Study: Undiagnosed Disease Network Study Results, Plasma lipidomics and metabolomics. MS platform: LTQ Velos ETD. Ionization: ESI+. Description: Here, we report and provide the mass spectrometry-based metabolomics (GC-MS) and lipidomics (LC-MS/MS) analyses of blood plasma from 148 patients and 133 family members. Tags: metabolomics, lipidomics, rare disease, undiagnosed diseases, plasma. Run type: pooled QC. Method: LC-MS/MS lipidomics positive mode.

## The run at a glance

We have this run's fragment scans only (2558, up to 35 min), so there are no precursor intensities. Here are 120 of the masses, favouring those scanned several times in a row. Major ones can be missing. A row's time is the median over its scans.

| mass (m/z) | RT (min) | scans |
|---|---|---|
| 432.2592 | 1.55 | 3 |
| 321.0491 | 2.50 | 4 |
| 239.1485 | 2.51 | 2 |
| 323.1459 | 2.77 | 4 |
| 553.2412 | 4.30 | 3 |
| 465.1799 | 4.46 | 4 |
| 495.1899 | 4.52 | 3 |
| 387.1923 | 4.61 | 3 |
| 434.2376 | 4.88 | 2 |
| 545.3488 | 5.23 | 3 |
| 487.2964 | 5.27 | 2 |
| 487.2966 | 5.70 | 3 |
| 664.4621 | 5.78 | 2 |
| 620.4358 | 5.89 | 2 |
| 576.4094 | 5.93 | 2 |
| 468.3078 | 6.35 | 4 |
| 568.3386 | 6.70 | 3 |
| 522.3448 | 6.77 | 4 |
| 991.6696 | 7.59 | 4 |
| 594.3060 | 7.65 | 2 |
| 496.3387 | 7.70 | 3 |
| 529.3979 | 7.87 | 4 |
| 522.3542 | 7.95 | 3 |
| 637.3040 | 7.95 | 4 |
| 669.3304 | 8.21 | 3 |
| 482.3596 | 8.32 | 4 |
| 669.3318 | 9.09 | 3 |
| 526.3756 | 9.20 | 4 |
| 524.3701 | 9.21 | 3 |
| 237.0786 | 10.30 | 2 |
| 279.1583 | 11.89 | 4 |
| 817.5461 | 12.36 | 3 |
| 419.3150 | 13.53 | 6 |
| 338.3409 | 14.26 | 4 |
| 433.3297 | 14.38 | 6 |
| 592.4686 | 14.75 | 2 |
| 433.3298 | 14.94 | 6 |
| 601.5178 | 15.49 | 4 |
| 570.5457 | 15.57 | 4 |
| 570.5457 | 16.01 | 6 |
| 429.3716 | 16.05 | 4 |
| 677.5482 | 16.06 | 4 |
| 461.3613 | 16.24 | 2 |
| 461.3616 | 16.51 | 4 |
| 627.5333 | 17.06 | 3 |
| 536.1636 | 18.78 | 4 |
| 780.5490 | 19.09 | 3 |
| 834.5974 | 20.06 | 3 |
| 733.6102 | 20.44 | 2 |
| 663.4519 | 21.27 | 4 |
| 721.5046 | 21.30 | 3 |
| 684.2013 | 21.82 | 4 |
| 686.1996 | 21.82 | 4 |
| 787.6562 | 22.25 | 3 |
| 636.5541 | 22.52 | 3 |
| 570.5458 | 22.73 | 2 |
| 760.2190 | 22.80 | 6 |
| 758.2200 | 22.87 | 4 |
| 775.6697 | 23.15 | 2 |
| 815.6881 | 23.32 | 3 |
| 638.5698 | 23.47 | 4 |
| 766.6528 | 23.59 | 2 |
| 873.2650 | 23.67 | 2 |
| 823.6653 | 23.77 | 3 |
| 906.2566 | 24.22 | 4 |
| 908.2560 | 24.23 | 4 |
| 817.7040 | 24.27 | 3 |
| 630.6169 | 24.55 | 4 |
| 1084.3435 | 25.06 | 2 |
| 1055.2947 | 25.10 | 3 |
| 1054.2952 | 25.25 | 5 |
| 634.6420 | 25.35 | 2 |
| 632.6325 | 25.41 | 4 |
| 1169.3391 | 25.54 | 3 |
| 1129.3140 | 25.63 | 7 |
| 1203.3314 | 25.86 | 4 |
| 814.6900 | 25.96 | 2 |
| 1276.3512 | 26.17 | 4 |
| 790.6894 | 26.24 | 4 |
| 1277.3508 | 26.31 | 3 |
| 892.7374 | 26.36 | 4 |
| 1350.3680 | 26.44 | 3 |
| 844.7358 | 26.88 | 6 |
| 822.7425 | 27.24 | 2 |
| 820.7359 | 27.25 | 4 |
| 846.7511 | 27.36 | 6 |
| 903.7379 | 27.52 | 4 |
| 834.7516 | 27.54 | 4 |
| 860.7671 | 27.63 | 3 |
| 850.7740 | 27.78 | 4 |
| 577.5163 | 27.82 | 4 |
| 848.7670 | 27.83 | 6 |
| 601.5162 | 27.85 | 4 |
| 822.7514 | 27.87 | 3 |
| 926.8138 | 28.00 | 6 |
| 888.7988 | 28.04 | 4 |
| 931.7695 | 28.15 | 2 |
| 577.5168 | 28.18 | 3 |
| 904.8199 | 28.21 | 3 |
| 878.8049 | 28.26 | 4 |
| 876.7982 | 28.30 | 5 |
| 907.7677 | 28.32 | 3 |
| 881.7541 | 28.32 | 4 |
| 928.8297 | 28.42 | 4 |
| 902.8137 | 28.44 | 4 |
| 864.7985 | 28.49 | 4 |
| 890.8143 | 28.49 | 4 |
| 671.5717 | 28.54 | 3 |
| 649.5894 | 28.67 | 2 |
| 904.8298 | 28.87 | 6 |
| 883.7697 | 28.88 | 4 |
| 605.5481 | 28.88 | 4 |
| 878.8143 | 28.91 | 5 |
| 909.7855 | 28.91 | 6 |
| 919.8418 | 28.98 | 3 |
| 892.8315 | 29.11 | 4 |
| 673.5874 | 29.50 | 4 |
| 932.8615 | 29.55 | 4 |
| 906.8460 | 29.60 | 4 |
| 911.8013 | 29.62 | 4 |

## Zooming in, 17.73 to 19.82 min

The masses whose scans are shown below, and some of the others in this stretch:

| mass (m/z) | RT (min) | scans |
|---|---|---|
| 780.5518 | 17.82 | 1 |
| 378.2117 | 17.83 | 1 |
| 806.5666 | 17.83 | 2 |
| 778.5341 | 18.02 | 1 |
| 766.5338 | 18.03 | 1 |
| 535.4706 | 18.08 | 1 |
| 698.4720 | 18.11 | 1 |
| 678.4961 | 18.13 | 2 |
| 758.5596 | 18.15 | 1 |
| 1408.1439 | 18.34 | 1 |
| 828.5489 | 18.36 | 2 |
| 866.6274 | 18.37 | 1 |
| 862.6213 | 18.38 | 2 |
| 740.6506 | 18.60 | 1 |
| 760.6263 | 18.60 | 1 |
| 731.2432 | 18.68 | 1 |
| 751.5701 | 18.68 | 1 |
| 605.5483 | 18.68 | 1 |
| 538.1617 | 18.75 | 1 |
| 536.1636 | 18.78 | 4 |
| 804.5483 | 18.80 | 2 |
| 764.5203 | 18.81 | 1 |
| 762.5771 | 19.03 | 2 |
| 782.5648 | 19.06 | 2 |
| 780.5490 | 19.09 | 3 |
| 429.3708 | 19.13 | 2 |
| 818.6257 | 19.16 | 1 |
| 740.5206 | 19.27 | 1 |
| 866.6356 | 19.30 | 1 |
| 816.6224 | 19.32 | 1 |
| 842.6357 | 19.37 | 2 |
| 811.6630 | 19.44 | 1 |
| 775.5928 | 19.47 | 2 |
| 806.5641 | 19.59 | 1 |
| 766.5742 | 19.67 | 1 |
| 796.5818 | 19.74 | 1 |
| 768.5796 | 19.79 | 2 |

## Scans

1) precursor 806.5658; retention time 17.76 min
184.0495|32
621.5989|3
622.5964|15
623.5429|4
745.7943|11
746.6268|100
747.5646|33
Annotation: Best ion formula, uncertain: C46H81NO8P+. This scan alone may not settle the call. Some main peaks are unassigned, so the spectrum may be mixed.

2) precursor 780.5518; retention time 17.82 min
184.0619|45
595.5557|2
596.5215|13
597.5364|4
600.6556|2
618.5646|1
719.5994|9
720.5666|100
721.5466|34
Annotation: Probably PC 36:5, C44H78NO8P, as [M+H]+. This scan alone may not settle the call.
Peaks: 596.5215 = C36H70NO5+; 597.5364 = C37H74O3P+

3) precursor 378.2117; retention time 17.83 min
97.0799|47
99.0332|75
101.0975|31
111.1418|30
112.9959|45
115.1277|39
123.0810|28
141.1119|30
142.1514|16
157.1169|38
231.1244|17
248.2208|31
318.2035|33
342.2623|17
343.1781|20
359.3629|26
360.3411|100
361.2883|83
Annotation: Best ion formula, uncertain: C17H32NO8+. This scan alone may not settle the call.

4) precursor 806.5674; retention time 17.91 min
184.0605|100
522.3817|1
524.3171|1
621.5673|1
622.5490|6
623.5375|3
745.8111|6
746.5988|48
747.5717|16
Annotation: Ion C46H81NO8P+, likely [M+H]+ of C46H80NO8P; structure open. Class: Glycerophospholipids.
Peaks: 184.0605 = C8H10NO4+

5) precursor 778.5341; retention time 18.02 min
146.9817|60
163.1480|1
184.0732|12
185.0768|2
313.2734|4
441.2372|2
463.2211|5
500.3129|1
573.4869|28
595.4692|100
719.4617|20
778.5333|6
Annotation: Best ion formula, uncertain: C42H78NNaO8P+. Class: Glycerophospholipids.
Peaks: 146.9817 = C2H5NaO4P+; 463.2211 = C23H37NaO6P+; 573.4869 = C37H65O4+; 719.4617 = C39H69NaO8P+ loss of C3H9N; 778.5333 = C42H78NNaO8P+ (precursor)

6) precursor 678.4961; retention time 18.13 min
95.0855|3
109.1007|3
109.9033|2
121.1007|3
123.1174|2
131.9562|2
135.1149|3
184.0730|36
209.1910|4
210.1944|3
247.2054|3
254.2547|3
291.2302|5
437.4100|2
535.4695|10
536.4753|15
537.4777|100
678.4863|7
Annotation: Best ion formula, uncertain: C36H71NO8P+. What was isolated is the M+2 isotope of that ion.

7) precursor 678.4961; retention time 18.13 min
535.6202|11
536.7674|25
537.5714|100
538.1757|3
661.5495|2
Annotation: Reads as inorganic or metal-containing ion. This scan alone may not settle the call.

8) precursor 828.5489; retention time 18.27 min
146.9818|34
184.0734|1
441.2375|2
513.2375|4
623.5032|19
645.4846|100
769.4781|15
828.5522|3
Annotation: Ion C46H80NNaO8P+, likely [M+Na]+ of C46H80NO8P; structure open. Class: Glycerophospholipids.
Peaks: 146.9818 = C2H5NaO4P+; 623.5032 = C41H67O4+; 769.4781 = C43H71NaO8P+ loss of C3H9N; 828.5522 = C46H80NNaO8P+ (precursor)

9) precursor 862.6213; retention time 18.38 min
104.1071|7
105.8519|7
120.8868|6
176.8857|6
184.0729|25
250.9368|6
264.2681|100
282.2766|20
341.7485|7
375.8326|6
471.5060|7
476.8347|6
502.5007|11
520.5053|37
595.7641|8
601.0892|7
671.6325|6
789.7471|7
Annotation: Ion C46H88NO13+, likely [M+H]+ of C46H87NO13; structure open. Class: Sphingolipids. This scan alone may not settle the call.
Peaks: 104.1071 = C5H14NO+; 264.2681 = C18H34N+

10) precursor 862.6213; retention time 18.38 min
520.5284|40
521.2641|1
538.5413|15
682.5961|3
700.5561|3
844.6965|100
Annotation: Best ion formula, uncertain: C46H88NO13+. This scan alone may not settle the call. Some main peaks are unassigned, so the spectrum may be mixed.

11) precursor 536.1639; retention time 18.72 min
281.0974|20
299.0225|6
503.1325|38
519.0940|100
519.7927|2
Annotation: Reads as siloxane background ion. This scan alone may not settle the call.

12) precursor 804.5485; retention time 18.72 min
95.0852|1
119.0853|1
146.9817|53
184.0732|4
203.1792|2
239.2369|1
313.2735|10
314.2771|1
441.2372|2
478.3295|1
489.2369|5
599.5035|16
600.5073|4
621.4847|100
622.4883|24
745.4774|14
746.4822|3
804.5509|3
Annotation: Ion C44H80NNaO8P+, likely [M+Na]+ of C44H80NO8P; structure open. Class: Glycerophospholipids.
Peaks: 146.9817 = C2H5NaO4P+; 313.2735 = C19H37O3+; 489.2369 = C25H39NaO6P+; 599.5035 = C39H67O4+; 745.4774 = C41H71NaO8P+ loss of C3H9N; 804.5509 = C44H80NNaO8P+ (precursor)

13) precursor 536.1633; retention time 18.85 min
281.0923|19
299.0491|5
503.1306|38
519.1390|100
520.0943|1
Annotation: Reads as siloxane background ion. This scan alone may not settle the call.

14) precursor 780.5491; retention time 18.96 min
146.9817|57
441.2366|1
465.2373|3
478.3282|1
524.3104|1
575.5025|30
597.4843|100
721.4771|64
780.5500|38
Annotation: Ion C42H80NNaO8P+, likely [M+Na]+ of C42H80NO8P; structure open. Class: Glycerophospholipids.
Peaks: 146.9817 = C2H5NaO4P+; 575.5025 = C37H67O4+; 721.4771 = C39H71NaO8P+ loss of C3H9N; 780.5500 = C42H80NNaO8P+ (precursor)

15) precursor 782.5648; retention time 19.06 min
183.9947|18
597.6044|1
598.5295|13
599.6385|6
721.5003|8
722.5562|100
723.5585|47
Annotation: Best ion formula, uncertain: C44H81NO8P+.

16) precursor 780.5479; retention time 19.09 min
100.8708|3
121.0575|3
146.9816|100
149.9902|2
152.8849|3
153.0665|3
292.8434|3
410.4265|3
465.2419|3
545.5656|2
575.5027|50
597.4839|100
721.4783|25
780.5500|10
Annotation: Ion C42H80NNaO8P+, likely [M+Na]+ of C42H80NO8P; structure open. Class: Glycerophospholipids.
Peaks: 146.9816 = C2H5NaO4P+; 575.5027 = C37H67O4+; 721.4783 = C39H71NaO8P+ loss of C3H9N; 780.5500 = C42H80NNaO8P+ (precursor)

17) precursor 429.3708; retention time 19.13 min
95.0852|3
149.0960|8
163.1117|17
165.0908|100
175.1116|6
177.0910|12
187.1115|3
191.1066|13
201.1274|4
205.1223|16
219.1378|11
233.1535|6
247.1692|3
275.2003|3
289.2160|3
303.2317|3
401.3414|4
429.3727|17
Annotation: Composition C29H49O2+; not identified further. Class: Prenol lipids.
Peaks: 149.0960 = C10H13O+; 163.1117 = C11H15O+; 165.0908 = C10H13O2+; 175.1116 = C12H15O+; 177.0910 = C11H13O2+; 191.1066 = C12H15O2+; 201.1274 = C14H17O+; 205.1223 = C13H17O2+; 219.1378 = C14H19O2+; 233.1535 = C15H21O2+; 429.3727 = C29H49O2+ (precursor)

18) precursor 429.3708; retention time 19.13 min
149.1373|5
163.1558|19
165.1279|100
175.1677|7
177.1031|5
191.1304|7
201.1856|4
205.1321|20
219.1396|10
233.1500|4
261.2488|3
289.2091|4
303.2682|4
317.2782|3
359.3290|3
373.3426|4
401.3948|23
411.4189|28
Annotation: Best ion formula, uncertain: C29H49O2+.
Peaks: 165.1279 = C11H17O+

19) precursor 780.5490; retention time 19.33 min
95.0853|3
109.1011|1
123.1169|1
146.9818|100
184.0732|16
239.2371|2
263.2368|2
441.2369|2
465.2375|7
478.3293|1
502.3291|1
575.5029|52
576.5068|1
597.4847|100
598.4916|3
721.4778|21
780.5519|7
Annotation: Ion C42H80NNaO8P+, likely [M+Na]+ of C42H80NO8P; structure open. Class: Glycerophospholipids.
Peaks: 146.9818 = C2H5NaO4P+; 465.2375 = C23H39NaO6P+; 575.5029 = C37H67O4+; 721.4778 = C39H71NaO8P+ loss of C3H9N; 780.5519 = C42H80NNaO8P+ (precursor)

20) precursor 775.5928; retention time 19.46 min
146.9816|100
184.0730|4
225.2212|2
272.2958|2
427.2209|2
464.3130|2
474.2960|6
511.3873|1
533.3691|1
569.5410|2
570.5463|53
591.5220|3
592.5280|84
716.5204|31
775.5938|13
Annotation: Best ion formula, uncertain: C42H84N2O8P+. This scan alone may not settle the call.
Peaks: 184.0730 = C5H15NO4P+; 474.2960 = C24H45NO6P+; 570.5463 = C35H72NO4+; 592.5280 = C37H70NO4+; 716.5204 = C39H75NO8P+ loss of C3H9N; 775.5938 = C42H84N2O8P+ (precursor)

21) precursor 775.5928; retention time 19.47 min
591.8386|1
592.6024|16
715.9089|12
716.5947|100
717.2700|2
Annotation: Probably PC 34:2, C42H80NO8P, as [M+NH4]+. This scan alone may not settle the call.
Peaks: 592.6024 = C39H78NO2+; 716.5947 = C41H83NO6P+ loss of CHNO2

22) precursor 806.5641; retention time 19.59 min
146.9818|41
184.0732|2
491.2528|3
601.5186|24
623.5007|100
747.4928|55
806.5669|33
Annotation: Probably PC 36:3, C44H82NO8P, as [M+Na]+.
Peaks: 146.9818 = C2H5NaO4P+; 601.5186 = C39H69O4+; 747.4928 = C41H73NaO8P+ loss of C3H9N; 806.5669 = C44H82NNaO8P+ (precursor)

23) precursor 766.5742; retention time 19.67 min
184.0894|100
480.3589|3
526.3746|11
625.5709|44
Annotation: Best ion formula, uncertain: C44H81NO7P+. This scan alone may not settle the call.

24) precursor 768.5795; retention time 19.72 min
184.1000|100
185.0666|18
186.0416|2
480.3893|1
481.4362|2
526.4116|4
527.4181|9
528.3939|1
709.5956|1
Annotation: Best ion formula, uncertain: C44H81NO7P+. What was isolated is the M+2 isotope of that ion.

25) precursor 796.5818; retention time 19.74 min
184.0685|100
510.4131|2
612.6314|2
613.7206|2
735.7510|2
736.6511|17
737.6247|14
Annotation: Best ion formula, uncertain: C45H83NO8P+. Some main peaks are unassigned, so the spectrum may be mixed.

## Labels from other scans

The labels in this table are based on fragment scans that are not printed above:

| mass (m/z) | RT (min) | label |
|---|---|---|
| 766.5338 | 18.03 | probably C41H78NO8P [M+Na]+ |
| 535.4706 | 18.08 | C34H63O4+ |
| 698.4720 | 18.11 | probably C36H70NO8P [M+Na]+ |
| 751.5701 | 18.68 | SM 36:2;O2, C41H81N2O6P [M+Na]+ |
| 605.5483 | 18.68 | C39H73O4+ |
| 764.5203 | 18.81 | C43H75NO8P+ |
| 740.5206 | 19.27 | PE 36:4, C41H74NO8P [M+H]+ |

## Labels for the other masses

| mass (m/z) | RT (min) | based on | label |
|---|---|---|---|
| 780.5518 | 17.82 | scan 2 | likely PC 36:5, C44H78NO8P [M+H]+ |
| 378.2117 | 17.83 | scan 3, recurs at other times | tentatively C17H32NO8+ (perhaps background, or a peak's tail) |
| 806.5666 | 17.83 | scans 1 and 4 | probably C46H80NO8P [M+H]+ |
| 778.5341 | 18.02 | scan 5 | tentatively C42H78NNaO8P+ |
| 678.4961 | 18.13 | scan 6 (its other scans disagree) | perhaps an isotope peak of C36H71NO8P+ |
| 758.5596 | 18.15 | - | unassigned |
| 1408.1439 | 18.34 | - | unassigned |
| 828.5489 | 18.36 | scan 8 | probably C46H80NO8P [M+Na]+ |
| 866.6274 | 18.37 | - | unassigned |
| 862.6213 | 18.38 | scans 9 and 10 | probably C46H87NO13 [M+H]+ |
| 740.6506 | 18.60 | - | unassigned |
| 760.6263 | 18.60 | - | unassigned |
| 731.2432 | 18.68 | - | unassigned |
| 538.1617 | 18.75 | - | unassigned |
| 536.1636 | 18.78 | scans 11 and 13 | probably a siloxane background ion |
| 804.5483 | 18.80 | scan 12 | probably C44H80NO8P [M+Na]+ |
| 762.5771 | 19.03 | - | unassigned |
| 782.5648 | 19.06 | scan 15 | tentatively C44H81NO8P+ |
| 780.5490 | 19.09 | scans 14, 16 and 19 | probably C42H80NO8P [M+Na]+ |
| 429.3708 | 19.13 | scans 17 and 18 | C29H49O2+ |
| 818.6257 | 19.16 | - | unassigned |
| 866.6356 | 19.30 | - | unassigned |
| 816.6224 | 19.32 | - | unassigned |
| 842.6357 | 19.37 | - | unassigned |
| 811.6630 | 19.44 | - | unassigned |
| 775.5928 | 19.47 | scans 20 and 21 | likely PC 34:2, C42H80NO8P [M+NH4]+ |
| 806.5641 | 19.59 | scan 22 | likely PC 36:3, C44H82NO8P [M+Na]+ |
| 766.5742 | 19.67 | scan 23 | tentatively C44H81NO7P+ |
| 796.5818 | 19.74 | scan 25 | tentatively C45H83NO8P+ (the spectrum may be mixed) |
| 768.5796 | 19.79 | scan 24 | perhaps an isotope peak of C44H81NO7P+ |